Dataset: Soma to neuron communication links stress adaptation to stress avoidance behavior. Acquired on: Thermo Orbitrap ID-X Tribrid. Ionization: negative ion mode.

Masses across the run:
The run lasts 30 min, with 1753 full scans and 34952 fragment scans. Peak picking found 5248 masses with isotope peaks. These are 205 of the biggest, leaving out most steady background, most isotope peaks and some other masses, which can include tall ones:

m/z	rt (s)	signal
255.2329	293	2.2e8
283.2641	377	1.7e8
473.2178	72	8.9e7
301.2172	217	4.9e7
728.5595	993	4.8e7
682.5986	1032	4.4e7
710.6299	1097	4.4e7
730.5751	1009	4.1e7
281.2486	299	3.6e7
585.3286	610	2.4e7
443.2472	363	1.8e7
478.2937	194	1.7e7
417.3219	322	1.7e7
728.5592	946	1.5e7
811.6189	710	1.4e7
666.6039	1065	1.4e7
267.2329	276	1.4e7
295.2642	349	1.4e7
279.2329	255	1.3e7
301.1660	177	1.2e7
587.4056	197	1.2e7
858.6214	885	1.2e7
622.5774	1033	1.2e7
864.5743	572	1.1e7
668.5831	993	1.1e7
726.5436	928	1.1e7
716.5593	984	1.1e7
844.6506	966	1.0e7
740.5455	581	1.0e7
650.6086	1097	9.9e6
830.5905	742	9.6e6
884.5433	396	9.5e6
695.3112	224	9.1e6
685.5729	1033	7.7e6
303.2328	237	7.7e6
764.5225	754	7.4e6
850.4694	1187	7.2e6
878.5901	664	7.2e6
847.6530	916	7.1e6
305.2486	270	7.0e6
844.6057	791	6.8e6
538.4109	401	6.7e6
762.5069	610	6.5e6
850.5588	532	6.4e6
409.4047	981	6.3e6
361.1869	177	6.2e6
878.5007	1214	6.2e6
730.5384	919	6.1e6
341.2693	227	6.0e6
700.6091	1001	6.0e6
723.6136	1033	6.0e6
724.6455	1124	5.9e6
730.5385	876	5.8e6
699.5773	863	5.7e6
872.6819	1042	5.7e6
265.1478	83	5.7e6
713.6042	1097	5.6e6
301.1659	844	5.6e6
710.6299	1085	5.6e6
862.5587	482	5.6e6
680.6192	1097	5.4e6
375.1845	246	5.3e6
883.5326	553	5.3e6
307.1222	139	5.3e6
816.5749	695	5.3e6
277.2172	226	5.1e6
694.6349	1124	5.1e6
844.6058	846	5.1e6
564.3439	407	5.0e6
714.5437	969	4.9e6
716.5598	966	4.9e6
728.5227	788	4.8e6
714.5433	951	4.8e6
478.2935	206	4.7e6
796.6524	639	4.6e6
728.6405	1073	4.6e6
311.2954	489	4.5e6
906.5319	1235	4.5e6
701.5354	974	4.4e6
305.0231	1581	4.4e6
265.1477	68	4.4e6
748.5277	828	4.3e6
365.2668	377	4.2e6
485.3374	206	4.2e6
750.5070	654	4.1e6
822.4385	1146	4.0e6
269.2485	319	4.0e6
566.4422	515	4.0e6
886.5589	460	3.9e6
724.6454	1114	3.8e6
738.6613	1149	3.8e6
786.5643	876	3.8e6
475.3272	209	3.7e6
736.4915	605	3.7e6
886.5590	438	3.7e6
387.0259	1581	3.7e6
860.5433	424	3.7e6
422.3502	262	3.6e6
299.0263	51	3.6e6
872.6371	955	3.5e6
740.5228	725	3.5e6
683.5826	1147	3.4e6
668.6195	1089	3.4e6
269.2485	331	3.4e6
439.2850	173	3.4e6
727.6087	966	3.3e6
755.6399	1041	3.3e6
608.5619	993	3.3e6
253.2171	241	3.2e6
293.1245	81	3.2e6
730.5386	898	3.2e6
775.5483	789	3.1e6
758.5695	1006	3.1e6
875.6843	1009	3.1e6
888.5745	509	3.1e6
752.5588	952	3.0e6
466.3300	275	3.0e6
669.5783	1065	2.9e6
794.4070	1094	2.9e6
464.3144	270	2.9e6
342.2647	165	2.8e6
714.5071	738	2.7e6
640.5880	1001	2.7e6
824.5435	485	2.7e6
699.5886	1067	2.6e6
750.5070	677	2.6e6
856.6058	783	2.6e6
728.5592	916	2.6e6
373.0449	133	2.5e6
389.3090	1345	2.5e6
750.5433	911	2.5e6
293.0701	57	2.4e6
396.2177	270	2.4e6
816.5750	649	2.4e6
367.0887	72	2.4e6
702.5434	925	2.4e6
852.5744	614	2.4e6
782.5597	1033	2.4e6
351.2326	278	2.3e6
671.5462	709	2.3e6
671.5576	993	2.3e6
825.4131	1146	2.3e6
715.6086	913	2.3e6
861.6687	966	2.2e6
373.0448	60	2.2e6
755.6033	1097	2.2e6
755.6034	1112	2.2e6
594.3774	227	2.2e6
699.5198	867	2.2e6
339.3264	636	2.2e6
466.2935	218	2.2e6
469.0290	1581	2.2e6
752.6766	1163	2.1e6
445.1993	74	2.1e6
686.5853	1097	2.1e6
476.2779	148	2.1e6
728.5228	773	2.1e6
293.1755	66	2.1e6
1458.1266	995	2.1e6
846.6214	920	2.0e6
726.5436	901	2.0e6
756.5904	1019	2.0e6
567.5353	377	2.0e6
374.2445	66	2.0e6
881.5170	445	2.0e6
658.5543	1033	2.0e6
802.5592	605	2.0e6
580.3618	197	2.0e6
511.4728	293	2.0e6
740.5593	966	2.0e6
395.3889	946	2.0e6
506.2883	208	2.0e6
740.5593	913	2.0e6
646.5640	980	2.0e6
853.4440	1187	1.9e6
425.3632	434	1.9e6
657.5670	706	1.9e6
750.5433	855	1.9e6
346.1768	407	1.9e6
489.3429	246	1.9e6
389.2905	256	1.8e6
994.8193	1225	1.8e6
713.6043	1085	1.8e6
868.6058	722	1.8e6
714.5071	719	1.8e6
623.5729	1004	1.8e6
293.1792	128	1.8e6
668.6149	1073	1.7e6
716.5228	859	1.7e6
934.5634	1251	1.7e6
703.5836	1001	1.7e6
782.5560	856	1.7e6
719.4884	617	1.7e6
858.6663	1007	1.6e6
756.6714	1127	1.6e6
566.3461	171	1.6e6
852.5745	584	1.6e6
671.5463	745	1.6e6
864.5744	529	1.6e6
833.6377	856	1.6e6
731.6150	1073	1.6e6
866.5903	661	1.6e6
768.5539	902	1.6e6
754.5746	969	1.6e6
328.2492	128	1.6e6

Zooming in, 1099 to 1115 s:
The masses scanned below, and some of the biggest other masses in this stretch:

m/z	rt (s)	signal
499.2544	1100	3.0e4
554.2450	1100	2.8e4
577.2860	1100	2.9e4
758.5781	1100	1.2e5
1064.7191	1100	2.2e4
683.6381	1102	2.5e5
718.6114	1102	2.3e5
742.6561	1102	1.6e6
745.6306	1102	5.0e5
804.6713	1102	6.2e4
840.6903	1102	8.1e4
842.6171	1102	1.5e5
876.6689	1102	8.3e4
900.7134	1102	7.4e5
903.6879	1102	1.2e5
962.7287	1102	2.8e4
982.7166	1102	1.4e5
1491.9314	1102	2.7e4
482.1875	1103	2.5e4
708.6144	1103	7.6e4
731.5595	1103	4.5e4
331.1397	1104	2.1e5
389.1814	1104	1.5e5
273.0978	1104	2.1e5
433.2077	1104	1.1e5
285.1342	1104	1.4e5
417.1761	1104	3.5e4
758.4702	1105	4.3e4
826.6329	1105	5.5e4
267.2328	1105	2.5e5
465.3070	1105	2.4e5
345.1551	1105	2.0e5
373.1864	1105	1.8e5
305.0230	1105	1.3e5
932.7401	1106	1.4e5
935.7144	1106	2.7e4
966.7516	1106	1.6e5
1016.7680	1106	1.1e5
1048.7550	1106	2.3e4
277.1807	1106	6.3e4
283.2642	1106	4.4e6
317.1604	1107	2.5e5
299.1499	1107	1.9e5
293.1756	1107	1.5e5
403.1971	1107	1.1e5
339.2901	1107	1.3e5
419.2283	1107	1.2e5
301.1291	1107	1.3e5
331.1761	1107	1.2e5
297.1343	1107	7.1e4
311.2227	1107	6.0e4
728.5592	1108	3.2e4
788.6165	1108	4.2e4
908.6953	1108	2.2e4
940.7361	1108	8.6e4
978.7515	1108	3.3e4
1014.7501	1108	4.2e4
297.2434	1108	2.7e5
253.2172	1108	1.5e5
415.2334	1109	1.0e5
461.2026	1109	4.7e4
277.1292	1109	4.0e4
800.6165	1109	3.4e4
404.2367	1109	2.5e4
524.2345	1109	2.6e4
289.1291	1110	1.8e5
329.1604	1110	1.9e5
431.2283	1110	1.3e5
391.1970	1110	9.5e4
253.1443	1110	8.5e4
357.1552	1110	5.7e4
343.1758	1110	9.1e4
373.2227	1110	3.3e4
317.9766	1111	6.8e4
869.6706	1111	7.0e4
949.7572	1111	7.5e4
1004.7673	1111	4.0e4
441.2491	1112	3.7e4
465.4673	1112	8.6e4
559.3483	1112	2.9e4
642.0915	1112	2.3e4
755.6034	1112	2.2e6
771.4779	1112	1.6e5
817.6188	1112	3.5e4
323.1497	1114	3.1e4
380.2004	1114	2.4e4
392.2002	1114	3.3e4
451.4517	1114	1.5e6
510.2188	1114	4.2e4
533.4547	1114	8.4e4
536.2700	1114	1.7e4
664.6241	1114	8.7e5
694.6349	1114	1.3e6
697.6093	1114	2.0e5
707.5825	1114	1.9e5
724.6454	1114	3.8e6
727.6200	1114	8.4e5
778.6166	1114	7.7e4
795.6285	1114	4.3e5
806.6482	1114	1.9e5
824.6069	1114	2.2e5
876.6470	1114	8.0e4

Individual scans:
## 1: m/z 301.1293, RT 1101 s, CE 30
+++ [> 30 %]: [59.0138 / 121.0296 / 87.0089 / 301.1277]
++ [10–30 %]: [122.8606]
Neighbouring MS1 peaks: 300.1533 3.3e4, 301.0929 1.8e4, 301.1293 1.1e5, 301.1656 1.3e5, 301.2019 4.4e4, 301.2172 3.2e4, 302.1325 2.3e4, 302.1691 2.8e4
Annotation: Tentative composition C14H21O7-. The spectrum may be mixed.
Peak assignments: 301.1277 C14H21O7- (precursor) | 121.0296 C7H5O2- | 87.0089 C3H3O3- | 59.0138 C2H3O2-

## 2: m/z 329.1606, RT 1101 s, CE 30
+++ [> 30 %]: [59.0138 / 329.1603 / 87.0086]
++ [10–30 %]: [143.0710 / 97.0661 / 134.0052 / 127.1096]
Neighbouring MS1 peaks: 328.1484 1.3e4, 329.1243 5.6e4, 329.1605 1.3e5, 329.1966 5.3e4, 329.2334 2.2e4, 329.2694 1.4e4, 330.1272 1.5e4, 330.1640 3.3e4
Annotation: Tentative composition C16H25O7-. A better scan would help confirm this. The spectrum may be mixed.
Peak assignments: 329.1603 C16H25O7- (precursor) | 143.0710 C7H11O3- | 97.0661 C6H9O- | 87.0086 C3H3O3- | 59.0138 C2H3O2-

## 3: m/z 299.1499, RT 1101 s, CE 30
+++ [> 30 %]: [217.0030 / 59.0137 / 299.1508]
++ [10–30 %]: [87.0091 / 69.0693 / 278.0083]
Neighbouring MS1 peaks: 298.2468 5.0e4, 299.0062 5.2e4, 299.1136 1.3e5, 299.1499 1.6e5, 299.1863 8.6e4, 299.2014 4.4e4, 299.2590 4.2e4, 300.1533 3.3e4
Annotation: Ion formula C15H23O6-; adduct and structure open. Another ion of the same compound would help confirm this. The spectrum may be mixed.

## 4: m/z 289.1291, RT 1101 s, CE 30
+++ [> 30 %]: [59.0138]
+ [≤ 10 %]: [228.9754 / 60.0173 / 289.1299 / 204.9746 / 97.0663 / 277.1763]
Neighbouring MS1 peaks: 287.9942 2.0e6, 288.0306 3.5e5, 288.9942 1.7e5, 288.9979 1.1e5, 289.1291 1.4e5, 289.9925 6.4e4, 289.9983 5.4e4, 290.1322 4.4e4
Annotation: Tentative composition C13H21O7-. A better scan would help confirm this. The spectrum may be mixed.
Peak assignments: 289.1299 C13H21O7- (precursor) | 97.0663 C6H9O- | 59.0138 C2H3O2-

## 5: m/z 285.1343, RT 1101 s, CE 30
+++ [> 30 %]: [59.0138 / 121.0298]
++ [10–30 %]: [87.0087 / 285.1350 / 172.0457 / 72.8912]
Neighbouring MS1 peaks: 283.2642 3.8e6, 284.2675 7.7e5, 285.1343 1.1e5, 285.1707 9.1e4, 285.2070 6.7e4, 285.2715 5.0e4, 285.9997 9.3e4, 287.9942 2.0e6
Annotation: Tentative composition C14H21O6-. The spectrum may be mixed.
Peak assignments: 285.1350 C14H21O6- (precursor) | 121.0298 C7H5O2- | 87.0087 C3H3O3- | 59.0138 C2H3O2-

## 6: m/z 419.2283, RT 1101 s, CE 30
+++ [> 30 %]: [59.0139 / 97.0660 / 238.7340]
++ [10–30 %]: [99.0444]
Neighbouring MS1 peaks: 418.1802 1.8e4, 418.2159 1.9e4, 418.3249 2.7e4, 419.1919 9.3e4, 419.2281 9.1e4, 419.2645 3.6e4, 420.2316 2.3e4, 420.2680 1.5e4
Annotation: Tentative composition C20H35O9-. The spectrum may be mixed.
Peak assignments: 99.0444 C5H7O2- | 97.0660 C6H9O- | 59.0139 C2H3O2-

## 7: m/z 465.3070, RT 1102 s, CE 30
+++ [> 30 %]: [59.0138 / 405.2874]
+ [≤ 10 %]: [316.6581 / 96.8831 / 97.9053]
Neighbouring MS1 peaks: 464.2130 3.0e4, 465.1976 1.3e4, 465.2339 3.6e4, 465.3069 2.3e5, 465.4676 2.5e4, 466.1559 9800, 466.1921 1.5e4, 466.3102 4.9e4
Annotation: Mass differences fit C2H4O2 to 405.2874. Ranked ion formulas (unconfirmed): C24H41N4O5- 0.28. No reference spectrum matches.

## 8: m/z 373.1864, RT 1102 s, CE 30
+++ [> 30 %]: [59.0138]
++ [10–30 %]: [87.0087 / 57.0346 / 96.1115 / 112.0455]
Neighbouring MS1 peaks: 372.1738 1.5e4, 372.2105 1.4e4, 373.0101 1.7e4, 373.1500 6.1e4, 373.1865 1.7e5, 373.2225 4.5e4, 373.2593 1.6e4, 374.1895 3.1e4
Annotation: Tentative composition C18H29O8-.
Peak assignments: 87.0087 C3H3O3- | 59.0138 C2H3O2- | 57.0346 C3H5O-

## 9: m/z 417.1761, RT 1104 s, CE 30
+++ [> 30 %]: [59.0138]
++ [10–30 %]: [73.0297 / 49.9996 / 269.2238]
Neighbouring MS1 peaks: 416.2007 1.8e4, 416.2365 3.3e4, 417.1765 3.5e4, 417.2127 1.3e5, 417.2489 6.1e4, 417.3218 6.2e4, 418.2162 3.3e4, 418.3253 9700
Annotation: Ion formula C19H29O10-; adduct and structure open.
Peak assignments: 73.0297 C3H5O2- | 59.0138 C2H3O2-

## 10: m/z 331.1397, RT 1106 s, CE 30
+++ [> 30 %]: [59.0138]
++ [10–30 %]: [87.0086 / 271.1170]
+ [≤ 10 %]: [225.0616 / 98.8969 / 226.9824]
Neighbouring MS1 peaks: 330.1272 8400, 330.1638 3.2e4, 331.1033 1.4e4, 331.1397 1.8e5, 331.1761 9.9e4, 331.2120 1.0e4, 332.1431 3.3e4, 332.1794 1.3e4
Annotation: Ion formula C15H23O8-; adduct and structure open.
Peak assignments: 225.0616 C7H13O8- | 87.0086 C3H3O3- | 59.0138 C2H3O2-

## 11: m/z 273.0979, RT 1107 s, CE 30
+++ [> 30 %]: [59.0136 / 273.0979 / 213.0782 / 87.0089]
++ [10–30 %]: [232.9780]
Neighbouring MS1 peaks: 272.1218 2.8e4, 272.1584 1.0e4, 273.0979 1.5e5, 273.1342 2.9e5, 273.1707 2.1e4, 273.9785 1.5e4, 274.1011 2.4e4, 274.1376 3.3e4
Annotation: Ion formula C12H17O7-; adduct and structure open.
Peak assignments: 273.0979 C12H17O7- (precursor) | 87.0089 C3H3O3- | 59.0136 C2H3O2-

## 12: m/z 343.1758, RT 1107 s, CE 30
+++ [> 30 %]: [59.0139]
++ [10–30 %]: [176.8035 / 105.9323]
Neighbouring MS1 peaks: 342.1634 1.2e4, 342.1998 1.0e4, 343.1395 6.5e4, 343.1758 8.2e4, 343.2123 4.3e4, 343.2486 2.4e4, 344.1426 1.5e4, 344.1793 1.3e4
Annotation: Ion formula C17H27O7-; adduct and structure open.
Peak assignments: 59.0139 C2H3O2-

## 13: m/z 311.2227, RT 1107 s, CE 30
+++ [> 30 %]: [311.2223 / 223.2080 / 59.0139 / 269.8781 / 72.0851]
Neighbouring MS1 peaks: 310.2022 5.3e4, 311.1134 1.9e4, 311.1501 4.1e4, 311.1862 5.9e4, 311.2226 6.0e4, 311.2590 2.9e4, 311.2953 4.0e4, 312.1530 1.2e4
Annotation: Ion formula C18H31O4-; adduct and structure open. A better scan would help confirm this. The spectrum may be mixed.

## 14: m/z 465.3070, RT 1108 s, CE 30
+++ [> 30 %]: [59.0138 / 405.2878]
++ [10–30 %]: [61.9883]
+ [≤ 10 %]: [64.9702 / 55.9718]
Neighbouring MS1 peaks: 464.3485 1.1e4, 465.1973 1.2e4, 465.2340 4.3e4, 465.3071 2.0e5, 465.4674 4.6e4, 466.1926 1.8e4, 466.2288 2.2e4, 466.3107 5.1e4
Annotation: Ranked ion formulas (unconfirmed): C24H41N4O5- 0.14. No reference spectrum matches.

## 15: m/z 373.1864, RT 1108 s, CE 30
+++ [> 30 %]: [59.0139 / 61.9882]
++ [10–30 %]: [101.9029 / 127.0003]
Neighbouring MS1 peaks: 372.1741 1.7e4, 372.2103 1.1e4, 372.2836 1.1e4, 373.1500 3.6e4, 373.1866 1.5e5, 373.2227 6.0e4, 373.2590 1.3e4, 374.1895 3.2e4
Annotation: Tentative composition C18H29O8-.
Peak assignments: 59.0139 C2H3O2-

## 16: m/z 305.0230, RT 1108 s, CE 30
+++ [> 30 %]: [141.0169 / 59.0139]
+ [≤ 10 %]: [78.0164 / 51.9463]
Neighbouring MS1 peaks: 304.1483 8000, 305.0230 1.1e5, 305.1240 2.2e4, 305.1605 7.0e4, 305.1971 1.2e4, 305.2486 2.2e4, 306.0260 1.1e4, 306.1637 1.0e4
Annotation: Probably not a sample metabolite as such: salt cluster ion, C8H12O8Na3-. The spectrum may be mixed.

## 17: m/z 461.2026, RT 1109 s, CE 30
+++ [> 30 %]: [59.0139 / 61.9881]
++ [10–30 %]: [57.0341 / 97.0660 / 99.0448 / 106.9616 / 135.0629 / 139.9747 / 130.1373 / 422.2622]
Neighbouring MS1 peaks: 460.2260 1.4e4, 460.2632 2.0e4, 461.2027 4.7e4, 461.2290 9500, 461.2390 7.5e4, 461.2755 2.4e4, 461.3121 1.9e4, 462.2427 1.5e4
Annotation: Tentative composition C21H33O11-. Another ion of the same compound would help confirm this. The spectrum may be mixed.
Peak assignments: 99.0448 C5H7O2- | 97.0660 C6H9O- | 59.0139 C2H3O2- | 57.0341 C3H5O-

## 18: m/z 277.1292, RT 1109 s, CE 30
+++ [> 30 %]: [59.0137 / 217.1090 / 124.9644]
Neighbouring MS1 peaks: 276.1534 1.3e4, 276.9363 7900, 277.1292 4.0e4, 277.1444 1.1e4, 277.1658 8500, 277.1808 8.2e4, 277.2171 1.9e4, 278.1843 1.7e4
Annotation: Ion formula C12H21O7-; adduct and structure open.
Peak assignments: 217.1090 C10H17O5- (loss of C2H4O2) | 59.0137 C2H3O2-

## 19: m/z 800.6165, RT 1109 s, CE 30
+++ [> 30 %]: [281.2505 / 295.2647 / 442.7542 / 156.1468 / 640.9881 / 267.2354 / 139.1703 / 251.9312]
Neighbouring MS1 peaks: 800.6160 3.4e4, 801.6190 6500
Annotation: Tentative composition C45H87NO8P-.

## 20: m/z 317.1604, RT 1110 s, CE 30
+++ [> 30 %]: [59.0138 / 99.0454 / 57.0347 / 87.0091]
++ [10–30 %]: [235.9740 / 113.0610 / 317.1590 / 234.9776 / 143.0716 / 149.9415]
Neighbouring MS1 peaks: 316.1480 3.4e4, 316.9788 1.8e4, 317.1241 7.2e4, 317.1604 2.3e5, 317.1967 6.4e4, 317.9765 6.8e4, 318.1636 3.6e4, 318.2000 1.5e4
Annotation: Tentative composition C15H25O7-.
Peak assignments: 317.1590 C15H25O7- (precursor) | 143.0716 C7H11O3- | 113.0610 C6H9O2- | 99.0454 C5H7O2- | 87.0091 C3H3O3- | 59.0138 C2H3O2- | 57.0347 C3H5O-

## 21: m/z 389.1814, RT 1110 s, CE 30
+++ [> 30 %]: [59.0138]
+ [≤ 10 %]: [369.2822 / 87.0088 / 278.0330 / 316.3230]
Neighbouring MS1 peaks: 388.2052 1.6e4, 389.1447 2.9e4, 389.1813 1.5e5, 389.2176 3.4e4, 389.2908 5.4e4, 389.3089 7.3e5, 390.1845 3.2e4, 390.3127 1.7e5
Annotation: Tentative composition C18H29O9-. The spectrum may be mixed.
Peak assignments: 59.0138 C2H3O2-

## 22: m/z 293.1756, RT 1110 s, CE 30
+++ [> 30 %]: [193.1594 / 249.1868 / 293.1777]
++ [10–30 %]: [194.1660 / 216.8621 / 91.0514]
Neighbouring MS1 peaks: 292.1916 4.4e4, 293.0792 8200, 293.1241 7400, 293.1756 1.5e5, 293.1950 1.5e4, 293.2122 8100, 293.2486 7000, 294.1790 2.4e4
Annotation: Likely formula C17H26O4 ([M-H]-, ion C17H25O4-).
Peak assignments: 293.1777 C17H25O4- (precursor) | 249.1868 C16H25O2- (loss of CO2) | 193.1594 C13H21O-

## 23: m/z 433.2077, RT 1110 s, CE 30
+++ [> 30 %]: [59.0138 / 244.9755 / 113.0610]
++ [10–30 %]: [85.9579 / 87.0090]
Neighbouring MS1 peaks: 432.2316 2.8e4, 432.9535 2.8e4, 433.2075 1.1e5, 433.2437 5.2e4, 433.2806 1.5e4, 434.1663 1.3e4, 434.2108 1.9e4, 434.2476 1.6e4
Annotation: Tentative composition C20H33O10-. A better scan would help confirm this. The spectrum may be mixed.
Peak assignments: 113.0610 C6H9O2- | 87.0090 C3H3O3- | 59.0138 C2H3O2-

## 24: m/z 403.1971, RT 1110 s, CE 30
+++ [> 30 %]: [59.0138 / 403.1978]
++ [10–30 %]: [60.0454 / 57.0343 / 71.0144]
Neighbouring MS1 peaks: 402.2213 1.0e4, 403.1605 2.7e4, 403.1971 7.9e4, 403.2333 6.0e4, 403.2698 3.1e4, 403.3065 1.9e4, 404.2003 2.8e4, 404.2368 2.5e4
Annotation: Ion formula C19H31O9-; adduct and structure open.
Peak assignments: 403.1978 C19H31O9- (precursor) | 71.0144 C3H3O2- | 59.0138 C2H3O2- | 57.0343 C3H5O-

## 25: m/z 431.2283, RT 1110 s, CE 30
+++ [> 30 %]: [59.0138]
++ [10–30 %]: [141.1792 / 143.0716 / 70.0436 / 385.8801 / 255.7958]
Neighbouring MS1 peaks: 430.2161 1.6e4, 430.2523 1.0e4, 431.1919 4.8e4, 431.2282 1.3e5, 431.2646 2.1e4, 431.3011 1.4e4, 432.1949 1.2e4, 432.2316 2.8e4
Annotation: Tentative composition C21H35O9-. A better scan would help confirm this.
Peak assignments: 143.0716 C7H11O3- | 59.0138 C2H3O2-

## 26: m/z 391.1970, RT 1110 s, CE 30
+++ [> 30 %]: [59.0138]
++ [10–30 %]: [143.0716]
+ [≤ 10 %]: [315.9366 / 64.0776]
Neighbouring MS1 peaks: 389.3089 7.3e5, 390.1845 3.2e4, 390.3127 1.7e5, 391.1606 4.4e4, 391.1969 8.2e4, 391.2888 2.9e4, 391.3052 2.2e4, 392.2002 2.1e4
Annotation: Tentative composition C18H31O9-. The spectrum may be mixed.
Peak assignments: 143.0716 C7H11O3- | 59.0138 C2H3O2-

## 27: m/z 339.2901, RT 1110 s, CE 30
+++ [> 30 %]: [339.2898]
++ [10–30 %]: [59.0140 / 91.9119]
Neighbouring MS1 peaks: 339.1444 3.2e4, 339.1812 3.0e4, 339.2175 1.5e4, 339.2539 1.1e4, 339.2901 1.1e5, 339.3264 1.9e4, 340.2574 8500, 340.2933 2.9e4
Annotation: Tentative composition C21H39O3-. A better scan would help confirm this. The spectrum may be mixed.
Peak assignments: 339.2898 C21H39O3- (precursor) | 59.0140 C2H3O2-

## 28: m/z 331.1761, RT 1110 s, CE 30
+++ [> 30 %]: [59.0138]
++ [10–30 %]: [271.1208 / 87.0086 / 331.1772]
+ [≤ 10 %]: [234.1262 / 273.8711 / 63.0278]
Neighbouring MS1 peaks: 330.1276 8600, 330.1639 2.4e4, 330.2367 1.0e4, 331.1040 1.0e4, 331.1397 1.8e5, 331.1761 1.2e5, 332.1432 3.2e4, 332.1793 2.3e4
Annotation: Ion formula C16H27O7-; adduct and structure open.
Peak assignments: 331.1772 C16H27O7- (precursor) | 87.0086 C3H3O3- | 59.0138 C2H3O2-

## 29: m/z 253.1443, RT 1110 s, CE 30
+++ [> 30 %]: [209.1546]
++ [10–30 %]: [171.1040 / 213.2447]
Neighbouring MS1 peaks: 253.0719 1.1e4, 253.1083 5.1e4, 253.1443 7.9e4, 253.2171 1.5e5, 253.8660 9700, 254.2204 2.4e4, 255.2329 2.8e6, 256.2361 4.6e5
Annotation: Likely formula C14H22O4 ([M-H]-, ion C14H21O4-). The spectrum may be mixed.
Ranked candidates for C14H22O4 [M-H]-: 0.26 C=C1C(=O)OC(CCCCCCCC)C1C(=O)O | 0.05 4-methyl-2-octyl-5-oxo-2H-furan-3-carboxylic acid, CCCCCCCCC1OC(=O)C(C)=C1C(=O)O | 0.69 something else
Peak assignments: 209.1546 C13H21O2- (loss of CO2)

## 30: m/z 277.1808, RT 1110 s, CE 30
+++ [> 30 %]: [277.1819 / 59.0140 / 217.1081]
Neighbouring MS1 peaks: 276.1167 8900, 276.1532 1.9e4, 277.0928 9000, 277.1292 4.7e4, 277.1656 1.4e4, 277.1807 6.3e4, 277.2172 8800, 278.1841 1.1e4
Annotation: Tentative composition C17H25O3-. A better scan would help confirm this. The spectrum may be mixed.
Peak assignments: 277.1819 C17H25O3- (precursor) | 59.0140 C2H3O2-

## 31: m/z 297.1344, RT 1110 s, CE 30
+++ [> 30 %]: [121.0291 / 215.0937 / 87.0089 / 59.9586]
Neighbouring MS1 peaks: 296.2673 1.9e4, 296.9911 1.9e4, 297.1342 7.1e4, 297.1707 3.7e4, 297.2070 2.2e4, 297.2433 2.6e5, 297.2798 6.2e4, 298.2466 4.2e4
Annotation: Tentative composition C15H21O6-. A better scan would help confirm this. The spectrum may be mixed.
Peak assignments: 121.0291 C7H5O2- | 87.0089 C3H3O3-

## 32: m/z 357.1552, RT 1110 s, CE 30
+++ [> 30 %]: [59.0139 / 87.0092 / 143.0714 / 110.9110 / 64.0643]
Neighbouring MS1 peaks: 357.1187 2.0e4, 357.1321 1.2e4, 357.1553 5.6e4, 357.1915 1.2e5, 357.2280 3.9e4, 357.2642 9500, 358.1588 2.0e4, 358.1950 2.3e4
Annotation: Tentative composition C17H25O8-. The spectrum may be mixed.
Peak assignments: 143.0714 C7H11O3- | 87.0092 C3H3O3- | 59.0139 C2H3O2-

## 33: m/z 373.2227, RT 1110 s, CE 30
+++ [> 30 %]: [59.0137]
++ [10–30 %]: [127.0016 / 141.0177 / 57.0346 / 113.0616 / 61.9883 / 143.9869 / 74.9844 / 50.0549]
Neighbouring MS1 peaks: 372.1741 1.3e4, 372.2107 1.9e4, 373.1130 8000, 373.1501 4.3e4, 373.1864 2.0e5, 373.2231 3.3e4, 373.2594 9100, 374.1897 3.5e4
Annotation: Ion formula C19H33O7-; adduct and structure open. Another ion of the same compound would help confirm this.
Peak assignments: 113.0616 C6H9O2- | 59.0137 C2H3O2- | 57.0346 C3H5O-

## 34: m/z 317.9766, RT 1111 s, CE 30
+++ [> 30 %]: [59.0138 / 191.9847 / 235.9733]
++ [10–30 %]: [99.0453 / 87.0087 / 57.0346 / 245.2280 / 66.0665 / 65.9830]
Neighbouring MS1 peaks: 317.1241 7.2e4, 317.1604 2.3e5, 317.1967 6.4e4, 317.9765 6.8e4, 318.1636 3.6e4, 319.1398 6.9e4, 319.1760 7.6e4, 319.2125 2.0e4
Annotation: Formula: undetermined. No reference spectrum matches. The spectrum may be mixed.

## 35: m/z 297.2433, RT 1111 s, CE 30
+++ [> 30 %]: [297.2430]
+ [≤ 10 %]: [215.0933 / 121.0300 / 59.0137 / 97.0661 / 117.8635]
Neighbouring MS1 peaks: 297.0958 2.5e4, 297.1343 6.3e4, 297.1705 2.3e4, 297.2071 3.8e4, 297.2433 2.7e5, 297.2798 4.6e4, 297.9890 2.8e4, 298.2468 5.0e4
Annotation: Ion formula C18H33O3-; adduct and structure open.

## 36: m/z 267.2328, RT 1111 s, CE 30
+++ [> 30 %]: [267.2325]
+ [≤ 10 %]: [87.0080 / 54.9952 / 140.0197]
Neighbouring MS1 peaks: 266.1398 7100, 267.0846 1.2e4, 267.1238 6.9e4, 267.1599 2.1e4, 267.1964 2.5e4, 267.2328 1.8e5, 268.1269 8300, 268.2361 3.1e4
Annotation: Tentative composition C17H31O2-. Another ion of the same compound would help confirm this.

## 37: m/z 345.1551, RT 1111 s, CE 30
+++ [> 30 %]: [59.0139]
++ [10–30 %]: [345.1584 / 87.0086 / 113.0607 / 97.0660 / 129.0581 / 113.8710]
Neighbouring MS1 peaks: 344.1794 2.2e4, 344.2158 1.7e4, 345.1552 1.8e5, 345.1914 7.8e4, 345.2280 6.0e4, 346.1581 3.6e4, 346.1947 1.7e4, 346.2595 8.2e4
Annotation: Ion formula C16H25O8-; adduct and structure open.
Peak assignments: 345.1584 C16H25O8- (precursor) | 113.0607 C6H9O2- | 97.0660 C6H9O- | 87.0086 C3H3O3- | 59.0139 C2H3O2-

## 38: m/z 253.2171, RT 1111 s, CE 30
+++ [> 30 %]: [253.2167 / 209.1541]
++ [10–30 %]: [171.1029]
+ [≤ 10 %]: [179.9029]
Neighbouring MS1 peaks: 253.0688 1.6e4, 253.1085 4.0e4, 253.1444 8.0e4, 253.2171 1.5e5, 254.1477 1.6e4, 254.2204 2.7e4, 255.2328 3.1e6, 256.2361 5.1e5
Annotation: Likely formula C16H30O2 ([M-H]-, ion C16H29O2-). The spectrum may be mixed.
Peak assignments: 253.2167 C16H29O2- (precursor) | 209.1541 C13H21O2- (loss of C3H8)

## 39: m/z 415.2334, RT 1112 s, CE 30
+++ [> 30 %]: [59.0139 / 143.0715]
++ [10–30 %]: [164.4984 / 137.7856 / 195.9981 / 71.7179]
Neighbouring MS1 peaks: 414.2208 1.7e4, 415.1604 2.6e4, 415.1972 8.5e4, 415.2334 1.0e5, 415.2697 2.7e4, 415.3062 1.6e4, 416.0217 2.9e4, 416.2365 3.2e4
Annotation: Ion formula C21H35O8-; adduct and structure open. A better scan would help confirm this. The spectrum may be mixed.
Peak assignments: 143.0715 C7H11O3- | 59.0139 C2H3O2-

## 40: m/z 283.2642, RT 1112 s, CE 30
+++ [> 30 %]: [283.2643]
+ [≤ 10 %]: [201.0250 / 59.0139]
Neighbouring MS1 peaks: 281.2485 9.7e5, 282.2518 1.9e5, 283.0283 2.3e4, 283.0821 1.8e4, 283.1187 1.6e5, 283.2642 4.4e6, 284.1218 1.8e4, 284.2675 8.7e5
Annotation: Ion formula C18H35O2-; adduct and structure open.

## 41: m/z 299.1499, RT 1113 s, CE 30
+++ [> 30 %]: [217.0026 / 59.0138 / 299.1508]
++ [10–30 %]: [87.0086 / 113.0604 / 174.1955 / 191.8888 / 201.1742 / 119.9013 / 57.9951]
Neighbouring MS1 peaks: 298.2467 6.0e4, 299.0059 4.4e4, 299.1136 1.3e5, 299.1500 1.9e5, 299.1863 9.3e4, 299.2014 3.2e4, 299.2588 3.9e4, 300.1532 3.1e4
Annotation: Ion formula C15H23O6-; adduct and structure open. Another ion of the same compound would help confirm this. The spectrum may be mixed.

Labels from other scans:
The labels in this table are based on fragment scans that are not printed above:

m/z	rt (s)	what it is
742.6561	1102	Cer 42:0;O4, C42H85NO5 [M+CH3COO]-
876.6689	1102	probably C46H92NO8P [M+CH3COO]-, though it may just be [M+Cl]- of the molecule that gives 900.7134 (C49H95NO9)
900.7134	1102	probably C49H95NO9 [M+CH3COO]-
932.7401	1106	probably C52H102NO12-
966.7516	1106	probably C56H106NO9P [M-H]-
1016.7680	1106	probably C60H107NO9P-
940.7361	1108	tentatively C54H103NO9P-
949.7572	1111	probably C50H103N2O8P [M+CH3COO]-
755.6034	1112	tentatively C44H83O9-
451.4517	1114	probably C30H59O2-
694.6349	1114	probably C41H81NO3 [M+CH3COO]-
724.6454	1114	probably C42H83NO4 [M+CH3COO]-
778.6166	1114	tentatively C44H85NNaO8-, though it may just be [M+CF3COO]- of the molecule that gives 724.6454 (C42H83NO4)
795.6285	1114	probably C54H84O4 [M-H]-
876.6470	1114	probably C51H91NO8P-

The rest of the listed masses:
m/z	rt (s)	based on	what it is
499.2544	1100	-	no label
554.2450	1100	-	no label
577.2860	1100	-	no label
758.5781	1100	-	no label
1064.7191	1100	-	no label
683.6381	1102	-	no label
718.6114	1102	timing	probably [M+Cl]- of the molecule that gives 742.6561 (Cer 42:0;O4)
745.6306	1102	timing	probably [M+NO3]- of the molecule that gives 742.6561 (Cer 42:0;O4)
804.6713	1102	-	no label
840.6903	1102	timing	probably [M-H]- of the molecule that gives 900.7134 (C49H95NO9)
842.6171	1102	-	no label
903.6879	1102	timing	probably [M+NO3]- of the molecule that gives 900.7134 (C49H95NO9)
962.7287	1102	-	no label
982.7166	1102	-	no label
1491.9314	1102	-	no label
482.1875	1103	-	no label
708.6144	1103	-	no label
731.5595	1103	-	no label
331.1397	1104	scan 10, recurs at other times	C15H23O8- (perhaps background, or a peak's tail)
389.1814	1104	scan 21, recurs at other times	tentatively C18H29O9- (the spectrum may be mixed) (perhaps background, or a peak's tail)
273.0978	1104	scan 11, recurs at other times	C12H17O7- (perhaps background, or a peak's tail)
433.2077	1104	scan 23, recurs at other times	tentatively C20H33O10- (the spectrum may be mixed) (perhaps background, or a peak's tail)
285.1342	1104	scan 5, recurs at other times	tentatively C14H21O6- (the spectrum may be mixed) (perhaps background, or a peak's tail)
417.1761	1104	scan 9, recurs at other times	C19H29O10- (perhaps background, or a peak's tail)
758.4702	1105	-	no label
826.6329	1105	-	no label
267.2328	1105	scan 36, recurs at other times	tentatively C17H31O2- (perhaps background, or a peak's tail)
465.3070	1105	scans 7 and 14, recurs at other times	no label (perhaps background, or a peak's tail)
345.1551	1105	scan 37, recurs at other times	C16H25O8- (perhaps background, or a peak's tail)
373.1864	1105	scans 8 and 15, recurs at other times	tentatively C18H29O8- (perhaps background, or a peak's tail)
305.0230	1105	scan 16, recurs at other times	probably a salt cluster ion (perhaps background, or a peak's tail)
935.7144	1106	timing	probably [M+NO3]- of the molecule that gives 932.7401 (C50H99NO10)
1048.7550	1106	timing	probably [M-H+CH3COONa]- of the molecule that gives 966.7516 (C56H106NO9P)
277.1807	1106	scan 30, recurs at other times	tentatively C17H25O3- (the spectrum may be mixed) (perhaps background, or a peak's tail)
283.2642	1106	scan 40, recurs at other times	probably C18H35O2- (perhaps background, or a peak's tail)
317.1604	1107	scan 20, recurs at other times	tentatively C15H25O7- (perhaps background, or a peak's tail)
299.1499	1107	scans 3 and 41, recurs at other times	probably C15H23O6- (the spectrum may be mixed) (perhaps background, or a peak's tail)
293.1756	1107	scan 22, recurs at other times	probably C17H26O4 [M-H]- (perhaps background, or a peak's tail)
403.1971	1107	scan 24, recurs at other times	C19H31O9- (perhaps background, or a peak's tail)
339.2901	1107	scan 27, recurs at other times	tentatively C21H39O3- (the spectrum may be mixed) (perhaps background, or a peak's tail)
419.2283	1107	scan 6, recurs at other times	tentatively C20H35O9- (the spectrum may be mixed) (perhaps background, or a peak's tail)
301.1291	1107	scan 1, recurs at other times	tentatively C14H21O7- (the spectrum may be mixed) (perhaps background, or a peak's tail)
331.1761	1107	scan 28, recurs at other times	C16H27O7- (perhaps background, or a peak's tail)
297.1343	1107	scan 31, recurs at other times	tentatively C15H21O6- (the spectrum may be mixed) (perhaps background, or a peak's tail)
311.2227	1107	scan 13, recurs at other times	probably C18H31O4- (the spectrum may be mixed) (perhaps background, or a peak's tail)
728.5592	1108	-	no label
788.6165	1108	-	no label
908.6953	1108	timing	probably [M+Cl]- of the molecule that gives 932.7401 (C50H99NO10)
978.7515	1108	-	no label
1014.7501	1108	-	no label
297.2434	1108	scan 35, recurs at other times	probably C18H33O3- (perhaps background, or a peak's tail)
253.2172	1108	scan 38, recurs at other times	probably C16H30O2 [M-H]- (the spectrum may be mixed) (perhaps background, or a peak's tail)
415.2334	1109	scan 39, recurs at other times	probably C21H35O8- (the spectrum may be mixed) (perhaps background, or a peak's tail)
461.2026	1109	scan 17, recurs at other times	tentatively C21H33O11- (the spectrum may be mixed) (perhaps background, or a peak's tail)
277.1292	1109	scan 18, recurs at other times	C12H21O7- (perhaps background, or a peak's tail)
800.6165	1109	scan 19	tentatively C45H87NO8P-
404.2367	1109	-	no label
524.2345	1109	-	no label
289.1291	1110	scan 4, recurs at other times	tentatively C13H21O7- (the spectrum may be mixed) (perhaps background, or a peak's tail)
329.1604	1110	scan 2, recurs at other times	tentatively C16H25O7- (the spectrum may be mixed) (perhaps background, or a peak's tail)
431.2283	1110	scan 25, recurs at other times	tentatively C21H35O9- (perhaps background, or a peak's tail)
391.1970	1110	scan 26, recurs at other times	tentatively C18H31O9- (the spectrum may be mixed) (perhaps background, or a peak's tail)
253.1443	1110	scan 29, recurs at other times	probably C14H22O4 [M-H]- (the spectrum may be mixed) (perhaps background, or a peak's tail)
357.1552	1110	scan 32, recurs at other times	tentatively C17H25O8- (the spectrum may be mixed) (perhaps background, or a peak's tail)
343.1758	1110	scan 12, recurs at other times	C17H27O7- (perhaps background, or a peak's tail)
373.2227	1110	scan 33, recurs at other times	probably C19H33O7- (perhaps background, or a peak's tail)
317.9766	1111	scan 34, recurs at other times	no label (perhaps background, or a peak's tail)
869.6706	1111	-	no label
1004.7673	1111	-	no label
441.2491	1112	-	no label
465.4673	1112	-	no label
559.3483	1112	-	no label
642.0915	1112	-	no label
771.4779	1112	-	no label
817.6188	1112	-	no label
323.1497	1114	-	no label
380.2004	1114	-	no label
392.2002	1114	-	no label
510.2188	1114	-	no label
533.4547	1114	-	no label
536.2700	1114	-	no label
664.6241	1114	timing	probably [M-H]- of the molecule that gives 724.6454 (C42H83NO4)
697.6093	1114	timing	probably [M+NO3]- of the molecule that gives 694.6349 (C41H81NO3)
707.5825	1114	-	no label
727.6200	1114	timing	probably [M+NO3]- of the molecule that gives 724.6454 (C42H83NO4)
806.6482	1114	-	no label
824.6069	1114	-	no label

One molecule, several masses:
- At 1102 s, 3 masses probably come from one molecule, Cer 42:0;O4 (C42H85NO5): 742.6561 [M+CH3COO]-, 718.6114 [M+Cl]- and 745.6306 [M+NO3]-.
- At 1102 s, 3 masses probably come from one molecule, C49H95NO9: 900.7134 [M+CH3COO]-, 840.6903 [M-H]- and 903.6879 [M+NO3]-.
- At 1106 s, 2 masses probably come from one molecule, C56H106NO9P: 966.7516 [M-H]- and 1048.7550 [M-H+CH3COONa]-.
- At 1106 s, 3 masses probably come from one molecule, C50H99NO10: 932.7401 [M+CH3COO]-, 908.6953 [M+Cl]- and 935.7144 [M+NO3]-.
- At 1114 s, 3 masses probably come from one molecule, C42H83NO4: 724.6454 [M+CH3COO]-, 664.6241 [M-H]- and 727.6200 [M+NO3]-.
- At 1114 s, 2 masses probably come from one molecule, C41H81NO3: 694.6349 [M+CH3COO]- and 697.6093 [M+NO3]-.